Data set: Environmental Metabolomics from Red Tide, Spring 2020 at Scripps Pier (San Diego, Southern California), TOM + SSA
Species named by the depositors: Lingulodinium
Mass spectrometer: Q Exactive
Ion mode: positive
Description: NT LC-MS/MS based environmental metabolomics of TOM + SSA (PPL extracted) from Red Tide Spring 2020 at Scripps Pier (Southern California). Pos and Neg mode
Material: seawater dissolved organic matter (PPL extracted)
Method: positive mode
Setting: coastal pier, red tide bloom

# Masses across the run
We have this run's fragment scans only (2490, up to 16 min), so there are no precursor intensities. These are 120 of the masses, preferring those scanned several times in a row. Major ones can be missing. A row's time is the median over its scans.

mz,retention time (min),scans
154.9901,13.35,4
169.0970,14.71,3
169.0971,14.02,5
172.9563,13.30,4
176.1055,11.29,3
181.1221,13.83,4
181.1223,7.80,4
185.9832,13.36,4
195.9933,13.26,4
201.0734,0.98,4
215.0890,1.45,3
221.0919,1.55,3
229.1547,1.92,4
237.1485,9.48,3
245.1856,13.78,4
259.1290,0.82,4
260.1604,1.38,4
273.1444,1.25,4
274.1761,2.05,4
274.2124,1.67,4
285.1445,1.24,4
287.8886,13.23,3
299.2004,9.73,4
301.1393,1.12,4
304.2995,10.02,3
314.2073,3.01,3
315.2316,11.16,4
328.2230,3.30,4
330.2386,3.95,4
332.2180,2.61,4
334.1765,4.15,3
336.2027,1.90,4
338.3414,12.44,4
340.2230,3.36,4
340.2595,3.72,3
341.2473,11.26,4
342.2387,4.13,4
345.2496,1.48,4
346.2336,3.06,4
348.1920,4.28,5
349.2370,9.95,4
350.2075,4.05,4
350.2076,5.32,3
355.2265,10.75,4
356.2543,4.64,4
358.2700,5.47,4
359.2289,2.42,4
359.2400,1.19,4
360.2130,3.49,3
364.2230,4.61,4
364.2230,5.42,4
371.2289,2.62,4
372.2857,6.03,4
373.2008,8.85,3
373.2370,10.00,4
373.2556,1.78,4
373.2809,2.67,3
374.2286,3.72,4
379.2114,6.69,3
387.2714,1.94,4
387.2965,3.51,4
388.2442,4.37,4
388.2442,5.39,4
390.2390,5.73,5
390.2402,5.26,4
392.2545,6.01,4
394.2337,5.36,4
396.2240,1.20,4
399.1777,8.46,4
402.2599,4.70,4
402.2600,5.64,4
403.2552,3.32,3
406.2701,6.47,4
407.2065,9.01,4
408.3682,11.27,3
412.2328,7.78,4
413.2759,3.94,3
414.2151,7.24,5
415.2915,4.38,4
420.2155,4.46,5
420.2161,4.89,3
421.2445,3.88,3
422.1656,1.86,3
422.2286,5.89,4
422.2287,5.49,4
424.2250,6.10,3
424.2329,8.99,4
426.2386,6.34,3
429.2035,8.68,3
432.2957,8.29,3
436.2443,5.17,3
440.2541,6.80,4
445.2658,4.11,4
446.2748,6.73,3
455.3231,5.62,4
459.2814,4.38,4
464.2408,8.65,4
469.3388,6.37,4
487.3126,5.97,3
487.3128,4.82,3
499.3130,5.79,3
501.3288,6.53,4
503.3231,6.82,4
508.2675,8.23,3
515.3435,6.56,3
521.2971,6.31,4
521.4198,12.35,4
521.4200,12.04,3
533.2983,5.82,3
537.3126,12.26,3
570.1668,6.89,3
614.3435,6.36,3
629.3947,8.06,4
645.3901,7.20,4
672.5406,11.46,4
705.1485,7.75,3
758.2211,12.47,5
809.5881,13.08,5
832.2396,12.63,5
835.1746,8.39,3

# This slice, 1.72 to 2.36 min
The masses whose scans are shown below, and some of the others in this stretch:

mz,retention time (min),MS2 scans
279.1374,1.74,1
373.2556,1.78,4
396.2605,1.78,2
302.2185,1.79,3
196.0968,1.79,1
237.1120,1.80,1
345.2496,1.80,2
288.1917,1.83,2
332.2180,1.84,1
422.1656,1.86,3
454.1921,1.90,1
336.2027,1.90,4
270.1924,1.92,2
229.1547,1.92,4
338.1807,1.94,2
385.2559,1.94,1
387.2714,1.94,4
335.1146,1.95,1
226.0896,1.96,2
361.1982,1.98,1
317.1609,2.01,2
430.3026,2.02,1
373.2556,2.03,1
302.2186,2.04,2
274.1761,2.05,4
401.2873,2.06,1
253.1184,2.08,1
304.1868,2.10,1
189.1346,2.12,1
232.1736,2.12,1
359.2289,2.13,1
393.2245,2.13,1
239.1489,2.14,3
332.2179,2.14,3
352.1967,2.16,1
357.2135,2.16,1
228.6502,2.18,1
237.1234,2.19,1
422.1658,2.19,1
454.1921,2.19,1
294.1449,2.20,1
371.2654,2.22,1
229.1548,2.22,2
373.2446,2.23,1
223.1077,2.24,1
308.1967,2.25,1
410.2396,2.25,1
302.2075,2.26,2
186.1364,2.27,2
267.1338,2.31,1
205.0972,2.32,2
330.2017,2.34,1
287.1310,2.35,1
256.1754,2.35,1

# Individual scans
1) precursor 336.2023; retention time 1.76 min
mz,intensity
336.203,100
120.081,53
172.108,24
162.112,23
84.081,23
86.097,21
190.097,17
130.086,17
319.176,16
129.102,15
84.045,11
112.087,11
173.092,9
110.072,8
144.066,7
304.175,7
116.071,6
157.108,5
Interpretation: Ion C16H26N5O3+, likely [M+H]+ of C16H25N5O3; structure open.
Assigned peaks: 336.203 precursor | 319.176 C16H23N4O3+ (loss of NH3) | 190.097 C10H12N3O+ (loss of C6H14N2O2) | 173.092 C7H13N2O3+ (loss of C9H13N3) | 172.108 C7H14N3O2+ (loss of C9H12N2O) | 162.112 C7H16NO3+ (loss of C9H10N4) | 157.108 C6H13N4O+ (loss of C10H13NO2) | 144.066 C6H10NO3+ (loss of C10H16N4) | 130.086 C6H12NO2+ | 129.102 C6H13N2O+ | 116.071 C5H10NO2+ | 112.087 C5H10N3+ | 110.072 C5H8N3+ | 86.097 C5H12N+ | 84.081 C5H10N+ | 84.045 C4H6NO+

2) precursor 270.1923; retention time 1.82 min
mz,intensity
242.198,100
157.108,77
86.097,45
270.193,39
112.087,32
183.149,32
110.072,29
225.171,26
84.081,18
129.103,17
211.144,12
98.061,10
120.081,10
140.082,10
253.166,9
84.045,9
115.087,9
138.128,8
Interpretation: Ion C12H24N5O2+, likely [M+H]+ of C12H23N5O2; structure open.
Assigned peaks: 270.193 precursor | 253.166 C12H21N4O2+ (loss of NH3) | 242.198 C11H24N5O+ (loss of CO) | 225.171 C11H21N4O+ (loss of CH3NO) | 211.144 C11H19N2O2+ (loss of CH5N3) | 183.149 C10H19N2O+ (loss of C2H5N3O) | 157.108 C6H13N4O+ (loss of C6H11NO) | 140.082 C6H10N3O+ (loss of C6H14N2O) | 138.128 C9H16N+ (loss of C3H8N4O2) | 129.103 C6H13N2O+ (loss of C6H11N3O) | 115.087 C5H11N2O+ (loss of C7H13N3O) | 112.087 C5H10N3+ (loss of C7H14N2O2) | 110.072 C5H8N3+ (loss of C7H16N2O2) | 98.061 C5H8NO+ (loss of C7H16N4O) | 86.097 C5H12N+ (loss of C7H12N4O2) | 84.081 C5H10N+ (loss of C7H14N4O2) | 84.045 C4H6NO+ (loss of C8H18N4O)

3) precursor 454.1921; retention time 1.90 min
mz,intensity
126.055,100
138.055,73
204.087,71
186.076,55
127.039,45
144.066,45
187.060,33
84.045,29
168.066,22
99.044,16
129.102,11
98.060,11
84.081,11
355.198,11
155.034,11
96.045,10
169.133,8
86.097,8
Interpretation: Ion C18H32NO12+, likely [M+H]+ of C18H31NO12; structure open.
Assigned peaks: 355.198 C15H31O9+ (loss of C3HNO3) | 204.087 C8H14NO5+ | 187.060 C8H11O5+ | 186.076 C8H12NO4+ | 168.066 C8H10NO3+ | 155.034 C7H7O4+ | 144.066 C6H10NO3+ | 138.055 C7H8NO2+ | 127.039 C6H7O3+ | 126.055 C6H8NO2+ | 99.044 C5H7O2+ | 98.060 C5H8NO+ | 96.045 C5H6NO+ | 86.097 C5H12N+ | 84.081 C5H10N+ | 84.045 C4H6NO+

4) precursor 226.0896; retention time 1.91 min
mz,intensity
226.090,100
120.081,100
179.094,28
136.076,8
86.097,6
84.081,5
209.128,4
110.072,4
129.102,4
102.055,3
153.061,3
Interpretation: Tentative composition C11H16NO2S+.
Assigned peaks: 226.090 precursor | 179.094 C10H13NO2+• | 136.076 C8H10NO+ (loss of C3H6OS) | 86.097 C5H12N+ (loss of C6H4O2S) | 84.081 C5H10N+ (loss of C6H6O2S)

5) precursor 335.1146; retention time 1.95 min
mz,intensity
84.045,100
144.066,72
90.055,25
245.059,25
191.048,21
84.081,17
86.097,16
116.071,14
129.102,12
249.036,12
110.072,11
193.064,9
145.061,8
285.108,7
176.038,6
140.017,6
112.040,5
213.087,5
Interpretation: Small ions: 145.061 C5H9N2O3+, 144.066 C6H10NO3+, 129.102 C6H13N2O+, 116.071 C5H10NO2+, 112.040 C5H6NO2+, 110.072 C5H8N3+, 90.055 C3H8NO2+, 86.097 C5H12N+, 84.081 C5H10N+, 84.045 C4H6NO+. Commonly read as 86.097 (leucine or isoleucine immonium), 84.081 (lysine or pipecolate immonium), 84.045 (glutamate or glutamine fragment), though other structures fit.

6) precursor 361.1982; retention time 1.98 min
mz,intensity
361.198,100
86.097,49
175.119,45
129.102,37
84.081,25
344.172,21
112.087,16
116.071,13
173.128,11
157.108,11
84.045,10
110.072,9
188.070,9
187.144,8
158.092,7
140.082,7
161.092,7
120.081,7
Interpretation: Ion C17H25N6O3+, likely [M+H]+ of C17H24N6O3; structure open.
Assigned peaks: 361.198 precursor | 344.172 C17H22N5O3+ (loss of NH3) | 188.070 C11H10NO2+ (loss of C6H15N5O) | 187.144 C9H19N2O2+ (loss of C8H6N4O) | 175.119 C6H15N4O2+ (loss of C11H10N2O) | 173.128 C8H17N2O2+ (loss of C9H8N4O) | 161.092 C6H13N2O3+ | 158.092 C6H12N3O2+ | 157.108 C6H13N4O+ | 140.082 C6H10N3O+ | 129.102 C6H13N2O+ | 116.071 C5H10NO2+ | 112.087 C5H10N3+ | 110.072 C5H8N3+ | 86.097 C5H12N+ | 84.081 C5H10N+ | 84.045 C4H6NO+
Structure candidates for C17H24N6O3 [M+H]+, most likely first: tryptophylarginine, NC(N)=NCCCC(NC(=O)C(N)Cc1c[nH]c2ccccc12)C(=O)O: 0.38 | N=C(N)NCCCC(N)C(=O)NC(Cc1c[nH]c2ccccc12)C(=O)O: 0.25 | something else: 0.37

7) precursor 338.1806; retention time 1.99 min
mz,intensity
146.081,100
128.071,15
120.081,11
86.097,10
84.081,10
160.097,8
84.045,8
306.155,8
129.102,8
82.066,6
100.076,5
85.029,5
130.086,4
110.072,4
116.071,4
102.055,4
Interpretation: Ion C14H28NO8+, likely [M+H]+ of C14H27NO8; structure open.
Assigned peaks: 306.155 C13H24NO7+ (loss of CH4O) | 160.097 C7H14NO3+ (loss of C7H14O5) | 146.081 C6H12NO3+ (loss of C8H16O5) | 130.086 C6H12NO2+ | 128.071 C6H10NO2+ | 100.076 C5H10NO+ | 86.097 C5H12N+ | 85.029 C4H5O2+ | 84.081 C5H10N+ | 84.045 C4H6NO+ | 82.066 C5H8N+

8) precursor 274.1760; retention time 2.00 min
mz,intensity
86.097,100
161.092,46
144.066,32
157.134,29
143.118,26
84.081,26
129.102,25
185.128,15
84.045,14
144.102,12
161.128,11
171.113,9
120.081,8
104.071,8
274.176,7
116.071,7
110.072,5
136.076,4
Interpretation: Ion C12H24N3O4+, likely [M+H]+ of C12H23N3O4; structure open.
Assigned peaks: 274.176 precursor | 185.128 C9H17N2O2+ (loss of C3H7NO2) | 171.113 C8H15N2O2+ (loss of C4H9NO2) | 161.128 C7H17N2O2+ (loss of C5H7NO2) | 161.092 C6H13N2O3+ (loss of C6H11NO) | 157.134 C8H17N2O+ (loss of C4H7NO3) | 144.102 C7H14NO2+ (loss of C5H10N2O2) | 144.066 C6H10NO3+ (loss of C6H14N2O) | 143.118 C7H15N2O+ (loss of C5H9NO3) | 136.076 C8H10NO+ | 129.102 C6H13N2O+ (loss of C6H11NO3) | 116.071 C5H10NO2+ (loss of C7H14N2O2) | 110.072 C5H8N3+ (loss of C7H16O4) | 104.071 C4H10NO2+ (loss of C8H14N2O2) | 86.097 C5H12N+ (loss of C7H12N2O4) | 84.081 C5H10N+ (loss of C7H14N2O4) | 84.045 C4H6NO+ (loss of C8H18N2O3)
Structure candidates for C12H23N3O4 [M+H]+, most likely first: Leu-Ala-Ala, CC(C)CC(N)C(=O)NC(C)C(=O)NC(C)C(=O)O: 0.16 | Ile-Ala-Ala, CCC(C)C(N)C(=O)NC(C)C(=O)NC(C)C(=O)O: 0.15 | something else: 0.69

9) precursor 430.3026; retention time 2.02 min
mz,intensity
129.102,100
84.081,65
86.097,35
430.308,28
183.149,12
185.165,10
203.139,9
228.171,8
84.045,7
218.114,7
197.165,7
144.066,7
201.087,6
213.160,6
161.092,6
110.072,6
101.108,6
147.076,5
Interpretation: Ion C20H40N5O5+, likely [M+H]+ of C20H39N5O5; structure open.
Assigned peaks: 430.308 precursor | 228.171 C11H22N3O2+ | 218.114 C8H16N3O4+ | 213.160 C11H21N2O2+ | 203.139 C9H19N2O3+ | 201.087 C8H13N2O4+ | 197.165 C11H21N2O+ | 185.165 C10H21N2O+ | 183.149 C10H19N2O+ | 161.092 C6H13N2O3+ | 147.076 C5H11N2O3+ | 144.066 C6H10NO3+ | 129.102 C6H13N2O+ | 110.072 C5H8N3+ | 101.108 C5H13N2+ | 86.097 C5H12N+ | 84.081 C5H10N+ | 84.045 C4H6NO+

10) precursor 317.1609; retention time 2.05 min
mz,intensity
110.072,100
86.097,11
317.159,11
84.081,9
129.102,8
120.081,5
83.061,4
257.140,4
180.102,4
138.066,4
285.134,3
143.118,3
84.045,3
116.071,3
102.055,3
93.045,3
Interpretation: Ion C16H21N4O3+, likely [M+H]+ of C16H20N4O3; structure open. Class: Carboxylic acids and derivatives.
Assigned peaks: 317.159 precursor | 257.140 C14H17N4O+ (loss of C2H4O2) | 129.102 C6H13N2O+ (loss of C10H8N2O2) | 110.072 C5H8N3+ | 86.097 C5H12N+ | 84.081 C5H10N+ | 83.061 C4H7N2+
Structure candidates for C16H20N4O3 [M+H]+, most likely first: COC(=O)C(Cc1ccccc1)NC(=O)C(N)Cc1cnc[nH]1 (in silico): 0.12 | something else: 0.88

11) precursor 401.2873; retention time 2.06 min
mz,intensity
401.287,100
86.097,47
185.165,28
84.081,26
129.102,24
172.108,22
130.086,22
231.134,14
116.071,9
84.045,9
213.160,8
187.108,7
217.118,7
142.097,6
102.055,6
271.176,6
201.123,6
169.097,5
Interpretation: Ion C18H37N6O4+, likely [M+H]+ of C18H36N6O4; structure open.
Assigned peaks: 401.287 precursor | 271.176 C12H23N4O3+ (loss of C6H14N2O) | 231.134 C10H19N2O4+ (loss of C8H18N4) | 217.118 C9H17N2O4+ (loss of C9H20N4) | 213.160 C11H21N2O2+ (loss of C7H16N4O2) | 201.123 C9H17N2O3+ | 187.108 C8H15N2O3+ | 185.165 C10H21N2O+ | 172.108 C7H14N3O2+ | 169.097 C8H13N2O2+ | 142.097 C6H12N3O+ | 130.086 C6H12NO2+ | 129.102 C6H13N2O+ | 116.071 C5H10NO2+ | 102.055 C4H8NO2+ | 86.097 C5H12N+ | 84.081 C5H10N+ | 84.045 C4H6NO+

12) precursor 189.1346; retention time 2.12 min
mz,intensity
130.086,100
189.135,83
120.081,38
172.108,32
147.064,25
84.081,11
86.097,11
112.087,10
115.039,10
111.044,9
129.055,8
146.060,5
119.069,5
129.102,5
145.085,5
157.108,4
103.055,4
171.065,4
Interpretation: Tentative composition C7H17N4O2+. The call may need more than this one scan.
Assigned peaks: 189.135 precursor | 172.108 C7H14N3O2+ (loss of NH3) | 157.108 C6H13N4O+ (loss of CH4O) | 130.086 C6H12NO2+ (loss of CH5N3) | 129.102 C6H13N2O+ (loss of CH4N2O) | 112.087 C5H10N3+ (loss of C2H7NO2) | 86.097 C5H12N+ (loss of C2H5N3O2) | 84.081 C5H10N+ (loss of C2H7N3O2)
Structure candidates for C7H16N4O2 [M+H]+, most likely first: Arginine methyl ester, COC(=O)C(N)CCCN=C(N)N: 0.21 | something else: 0.79

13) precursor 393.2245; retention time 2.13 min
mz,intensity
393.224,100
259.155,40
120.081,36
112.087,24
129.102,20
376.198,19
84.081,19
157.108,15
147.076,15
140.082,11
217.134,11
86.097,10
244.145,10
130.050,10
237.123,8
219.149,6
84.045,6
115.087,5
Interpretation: [M+H]+ of C18H28N6O4; a weak lead is CC(NC(=O)C(Cc1ccccc1)NC(=O)C(N)CCCN=C(N)N)C(=O)O or something close to it.
Assigned peaks: 393.224 precursor | 376.198 C18H26N5O4+ (loss of NH3) | 259.155 C14H19N4O+ (loss of C4H10N2O3) | 244.145 C14H18N3O+ (loss of C4H11N3O3) | 237.123 C12H17N2O3+ (loss of C6H12N4O) | 219.149 C13H19N2O+ (loss of C5H10N4O3) | 217.134 C13H17N2O+ (loss of C5H12N4O3) | 157.108 C6H13N4O+ | 147.076 C5H11N2O3+ | 140.082 C6H10N3O+ | 130.050 C5H8NO3+ | 129.102 C6H13N2O+ | 115.087 C5H11N2O+ | 112.087 C5H10N3+ | 86.097 C5H12N+ | 84.081 C5H10N+ | 84.045 C4H6NO+
Structure candidates for C18H28N6O4 [M+H]+, most likely first: CC(NC(=O)C(Cc1ccccc1)NC(=O)C(N)CCCN=C(N)N)C(=O)O: 0.13 | something else: 0.87

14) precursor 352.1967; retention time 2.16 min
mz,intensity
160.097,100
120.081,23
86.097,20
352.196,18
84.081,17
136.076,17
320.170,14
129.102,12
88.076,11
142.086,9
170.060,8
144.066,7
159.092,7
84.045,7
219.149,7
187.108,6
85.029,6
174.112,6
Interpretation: Tentative composition C15H30NO8+.
Assigned peaks: 352.196 precursor | 320.170 C14H26NO7+ (loss of CH4O) | 174.112 C8H16NO3+ (loss of C7H14O5) | 170.060 C11H8NO+ | 160.097 C7H14NO3+ (loss of C8H16O5) | 144.066 C6H10NO3+ | 142.086 C7H12NO2+ | 136.076 C8H10NO+ | 88.076 C4H10NO+ | 86.097 C5H12N+ | 85.029 C4H5O2+ | 84.081 C5H10N+ | 84.045 C4H6NO+

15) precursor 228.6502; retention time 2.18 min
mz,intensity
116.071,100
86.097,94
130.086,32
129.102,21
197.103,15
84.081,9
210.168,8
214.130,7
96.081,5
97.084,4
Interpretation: No confident match or formula.

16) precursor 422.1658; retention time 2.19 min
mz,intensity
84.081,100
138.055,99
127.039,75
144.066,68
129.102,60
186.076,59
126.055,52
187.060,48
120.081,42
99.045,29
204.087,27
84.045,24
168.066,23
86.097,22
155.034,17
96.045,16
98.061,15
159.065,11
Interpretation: The ion is C17H28NO11+.
Assigned peaks: 204.087 C8H14NO5+ | 187.060 C8H11O5+ | 186.076 C8H12NO4+ | 168.066 C8H10NO3+ | 159.065 C7H11O4+ | 155.034 C7H7O4+ | 144.066 C6H10NO3+ | 138.055 C7H8NO2+ | 127.039 C6H7O3+ | 126.055 C6H8NO2+ | 99.045 C5H7O2+ | 98.061 C5H8NO+ | 96.045 C5H6NO+ | 86.097 C5H12N+ | 84.081 C5H10N+ | 84.045 C4H6NO+

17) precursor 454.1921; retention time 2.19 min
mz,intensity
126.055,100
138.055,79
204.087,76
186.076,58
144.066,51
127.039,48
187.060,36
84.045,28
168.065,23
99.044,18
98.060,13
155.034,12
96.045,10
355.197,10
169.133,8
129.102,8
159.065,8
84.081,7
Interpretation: Ion C18H32NO12+, likely [M+H]+ of C18H31NO12; structure open.
Assigned peaks: 355.197 C15H31O9+ (loss of C3HNO3) | 204.087 C8H14NO5+ | 187.060 C8H11O5+ | 186.076 C8H12NO4+ | 168.065 C8H10NO3+ | 159.065 C7H11O4+ | 155.034 C7H7O4+ | 144.066 C6H10NO3+ | 138.055 C7H8NO2+ | 127.039 C6H7O3+ | 126.055 C6H8NO2+ | 99.044 C5H7O2+ | 98.060 C5H8NO+ | 96.045 C5H6NO+ | 84.081 C5H10N+ | 84.045 C4H6NO+

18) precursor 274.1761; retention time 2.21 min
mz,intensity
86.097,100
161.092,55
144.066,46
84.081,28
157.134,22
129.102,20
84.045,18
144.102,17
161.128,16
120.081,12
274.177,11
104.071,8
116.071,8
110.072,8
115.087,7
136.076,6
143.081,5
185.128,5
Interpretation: Ion C12H24N3O4+, likely [M+H]+ of C12H23N3O4; structure open. Class: Polypeptides.
Assigned peaks: 274.177 precursor | 185.128 C9H17N2O2+ (loss of C3H7NO2) | 161.128 C7H17N2O2+ (loss of C5H7NO2) | 161.092 C6H13N2O3+ (loss of C6H11NO) | 157.134 C8H17N2O+ (loss of C4H7NO3) | 144.102 C7H14NO2+ (loss of C5H10N2O2) | 144.066 C6H10NO3+ (loss of C6H14N2O) | 143.081 C6H11N2O2+ (loss of C6H13NO2) | 136.076 C8H10NO+ | 129.102 C6H13N2O+ (loss of C6H11NO3) | 116.071 C5H10NO2+ (loss of C7H14N2O2) | 115.087 C5H11N2O+ (loss of C7H13NO3) | 110.072 C5H8N3+ (loss of C7H16O4) | 104.071 C4H10NO2+ (loss of C8H14N2O2) | 86.097 C5H12N+ (loss of C7H12N2O4) | 84.081 C5H10N+ (loss of C7H14N2O4) | 84.045 C4H6NO+ (loss of C8H18N2O3)
Structure candidates for C12H23N3O4 [M+H]+, most likely first: Leu-Ala-Ala, CC(C)CC(N)C(=O)NC(C)C(=O)NC(C)C(=O)O: 0.16 | Ile-Ala-Ala, CCC(C)C(N)C(=O)NC(C)C(=O)NC(C)C(=O)O: 0.15 | something else: 0.69

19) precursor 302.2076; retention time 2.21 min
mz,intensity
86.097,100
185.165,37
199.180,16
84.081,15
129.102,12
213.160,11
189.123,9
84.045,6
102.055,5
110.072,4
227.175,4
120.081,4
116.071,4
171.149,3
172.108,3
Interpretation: Ion C14H28N3O4+, likely [M+H]+ of C14H27N3O4; structure open.
Assigned peaks: 227.175 C12H23N2O2+ (loss of C2H5NO2) | 213.160 C11H21N2O2+ (loss of C3H7NO2) | 199.180 C11H23N2O+ (loss of C3H5NO3) | 189.123 C8H17N2O3+ (loss of C6H11NO) | 185.165 C10H21N2O+ (loss of C4H7NO3) | 129.102 C6H13N2O+ (loss of C8H15NO3) | 110.072 C5H8N3+ (loss of C9H20O4) | 102.055 C4H8NO2+ | 86.097 C5H12N+ | 84.081 C5H10N+ | 84.045 C4H6NO+

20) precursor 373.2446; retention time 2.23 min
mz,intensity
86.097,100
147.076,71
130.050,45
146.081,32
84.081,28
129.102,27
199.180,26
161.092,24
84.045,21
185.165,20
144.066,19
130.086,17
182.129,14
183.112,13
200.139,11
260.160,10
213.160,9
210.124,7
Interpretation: Ion C17H33N4O5+, likely [M+H]+ of C17H32N4O5; structure open.
Assigned peaks: 260.160 C11H22N3O4+ (loss of C6H11NO) | 213.160 C11H21N2O2+ (loss of C6H12N2O3) | 210.124 C10H16N3O2+ (loss of C7H17NO3) | 200.139 C9H18N3O2+ (loss of C8H15NO3) | 199.180 C11H23N2O+ (loss of C6H10N2O4) | 185.165 C10H21N2O+ (loss of C7H12N2O4) | 183.112 C9H15N2O2+ (loss of C8H18N2O3) | 182.129 C9H16N3O+ (loss of C8H17NO4) | 161.092 C6H13N2O3+ | 147.076 C5H11N2O3+ | 146.081 C6H12NO3+ | 144.066 C6H10NO3+ | 130.086 C6H12NO2+ | 130.050 C5H8NO3+ | 129.102 C6H13N2O+ | 86.097 C5H12N+ | 84.081 C5H10N+ | 84.045 C4H6NO+

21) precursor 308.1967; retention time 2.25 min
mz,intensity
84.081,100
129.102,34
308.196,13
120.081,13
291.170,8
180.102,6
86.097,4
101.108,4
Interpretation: [M+H]+ of C16H25N3O3; a weak lead is COC(=O)C(Cc1ccccc1)NC(=O)C(N)CCCCN or something close to it.
Assigned peaks: 308.196 precursor | 180.102 C10H14NO2+ (loss of C6H12N2O) | 129.102 C6H13N2O+ (loss of C10H13NO2) | 101.108 C5H13N2+ | 86.097 C5H12N+ | 84.081 C5H10N+

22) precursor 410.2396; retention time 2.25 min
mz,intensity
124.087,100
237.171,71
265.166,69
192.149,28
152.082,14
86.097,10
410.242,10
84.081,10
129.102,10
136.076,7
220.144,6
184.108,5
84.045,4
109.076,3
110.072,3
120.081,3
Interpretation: Ion C19H32N5O5+, likely [M+H]+ of C19H31N5O5; structure open.
Assigned peaks: 410.242 precursor | 265.166 C13H21N4O2+ (loss of C6H11NO3) | 220.144 C12H18N3O+ (loss of C7H14N2O4) | 192.149 C11H18N3+ | 184.108 C8H14N3O2+ | 152.082 C7H10N3O+ | 136.076 C8H10NO+ | 129.102 C6H13N2O+ | 124.087 C6H10N3+ | 86.097 C5H12N+ | 84.081 C5H10N+
Structure candidates for C19H31N5O5 [M+H]+, most likely first: CCC(C)C(NC(=O)C(Cc1cn(C)cn1)NC(=O)C(NC=O)C(C)C)C(=O)O (in silico): 0.11 | CC(C)CC(NC(=O)C(NC=O)C(C)C)C(=O)NC(Cc1cn(C)cn1)C(=O)O (in silico): 0.08 | something else: 0.81

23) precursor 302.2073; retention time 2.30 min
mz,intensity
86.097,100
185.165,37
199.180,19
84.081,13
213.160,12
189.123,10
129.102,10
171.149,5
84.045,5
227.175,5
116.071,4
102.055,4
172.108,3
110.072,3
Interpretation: Ion C14H28N3O4+, likely [M+H]+ of C14H27N3O4; structure open.
Assigned peaks: 227.175 C12H23N2O2+ (loss of C2H5NO2) | 213.160 C11H21N2O2+ (loss of C3H7NO2) | 199.180 C11H23N2O+ (loss of C3H5NO3) | 189.123 C8H17N2O3+ (loss of C6H11NO) | 185.165 C10H21N2O+ (loss of C4H7NO3) | 171.149 C9H19N2O+ (loss of C5H9NO3) | 129.102 C6H13N2O+ (loss of C8H15NO3) | 86.097 C5H12N+ | 84.081 C5H10N+ | 84.045 C4H6NO+

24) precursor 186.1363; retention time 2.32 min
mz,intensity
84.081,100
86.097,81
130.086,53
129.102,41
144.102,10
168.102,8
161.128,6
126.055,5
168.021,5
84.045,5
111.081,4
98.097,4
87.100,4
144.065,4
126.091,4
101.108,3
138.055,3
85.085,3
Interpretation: Small ions: 144.102 C7H14NO2+, 130.086 C6H12NO2+, 129.102 C6H13N2O+.

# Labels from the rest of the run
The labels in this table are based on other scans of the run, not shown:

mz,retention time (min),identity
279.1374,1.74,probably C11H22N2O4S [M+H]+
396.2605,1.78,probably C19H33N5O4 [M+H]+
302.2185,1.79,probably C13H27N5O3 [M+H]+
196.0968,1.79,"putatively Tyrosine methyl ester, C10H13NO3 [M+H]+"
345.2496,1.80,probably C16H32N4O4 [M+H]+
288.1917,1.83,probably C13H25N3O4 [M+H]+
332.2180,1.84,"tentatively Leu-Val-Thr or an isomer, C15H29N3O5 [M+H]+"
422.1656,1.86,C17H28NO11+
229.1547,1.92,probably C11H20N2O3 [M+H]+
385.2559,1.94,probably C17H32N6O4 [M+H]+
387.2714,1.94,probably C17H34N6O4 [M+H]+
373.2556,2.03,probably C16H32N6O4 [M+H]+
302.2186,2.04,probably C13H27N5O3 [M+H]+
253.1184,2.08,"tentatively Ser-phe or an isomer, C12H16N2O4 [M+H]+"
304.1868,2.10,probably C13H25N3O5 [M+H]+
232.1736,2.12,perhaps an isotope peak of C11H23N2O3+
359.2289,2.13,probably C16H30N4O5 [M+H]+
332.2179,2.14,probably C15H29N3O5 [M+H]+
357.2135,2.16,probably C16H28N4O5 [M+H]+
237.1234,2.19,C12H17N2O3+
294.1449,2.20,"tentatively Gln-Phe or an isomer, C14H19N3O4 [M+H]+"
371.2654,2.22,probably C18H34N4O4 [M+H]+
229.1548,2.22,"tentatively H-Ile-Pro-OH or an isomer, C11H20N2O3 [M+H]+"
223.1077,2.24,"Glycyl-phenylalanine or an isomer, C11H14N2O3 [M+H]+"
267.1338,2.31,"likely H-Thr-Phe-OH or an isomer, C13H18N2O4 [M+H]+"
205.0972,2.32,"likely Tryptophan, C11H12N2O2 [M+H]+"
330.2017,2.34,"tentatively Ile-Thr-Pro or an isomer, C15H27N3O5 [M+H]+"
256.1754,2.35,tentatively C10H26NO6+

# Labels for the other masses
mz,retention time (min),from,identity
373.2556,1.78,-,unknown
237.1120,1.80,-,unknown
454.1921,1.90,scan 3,probably C18H31NO12 [M+H]+
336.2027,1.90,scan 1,probably C16H25N5O3 [M+H]+
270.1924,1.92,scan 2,probably C12H23N5O2 [M+H]+
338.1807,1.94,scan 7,probably C14H27NO8 [M+H]+
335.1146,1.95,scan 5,unknown
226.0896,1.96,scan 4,tentatively C11H16NO2S+
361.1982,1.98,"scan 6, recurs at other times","probably C17H24N6O3 [M+H]+ (perhaps background, or a peak's tail)"
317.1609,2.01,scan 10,probably C16H20N4O3 [M+H]+
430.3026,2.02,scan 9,probably C20H39N5O5 [M+H]+
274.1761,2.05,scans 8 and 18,probably C12H23N3O4 [M+H]+
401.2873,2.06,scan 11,probably C18H36N6O4 [M+H]+
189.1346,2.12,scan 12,tentatively C7H17N4O2+
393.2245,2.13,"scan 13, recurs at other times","tentatively CC(NC(=O)C(Cc1ccccc1)NC(=O)C(N)CCCN=C(N)N)C(=O)O or an isomer, C18H28N6O4 [M+H]+ (perhaps background, or a peak's tail)"
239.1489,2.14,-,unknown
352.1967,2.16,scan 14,tentatively C15H30NO8+
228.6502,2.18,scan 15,unknown
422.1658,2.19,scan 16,C17H28NO11+
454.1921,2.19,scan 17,probably C18H31NO12 [M+H]+
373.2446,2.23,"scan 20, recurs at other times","probably C17H32N4O5 [M+H]+ (perhaps background, or a peak's tail)"
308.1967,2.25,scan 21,"tentatively COC(=O)C(Cc1ccccc1)NC(=O)C(N)CCCCN or an isomer, C16H25N3O3 [M+H]+"
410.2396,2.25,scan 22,probably C19H31N5O5 [M+H]+
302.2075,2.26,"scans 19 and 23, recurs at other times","probably C14H27N3O4 [M+H]+ (perhaps background, or a peak's tail)"
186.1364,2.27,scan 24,unknown
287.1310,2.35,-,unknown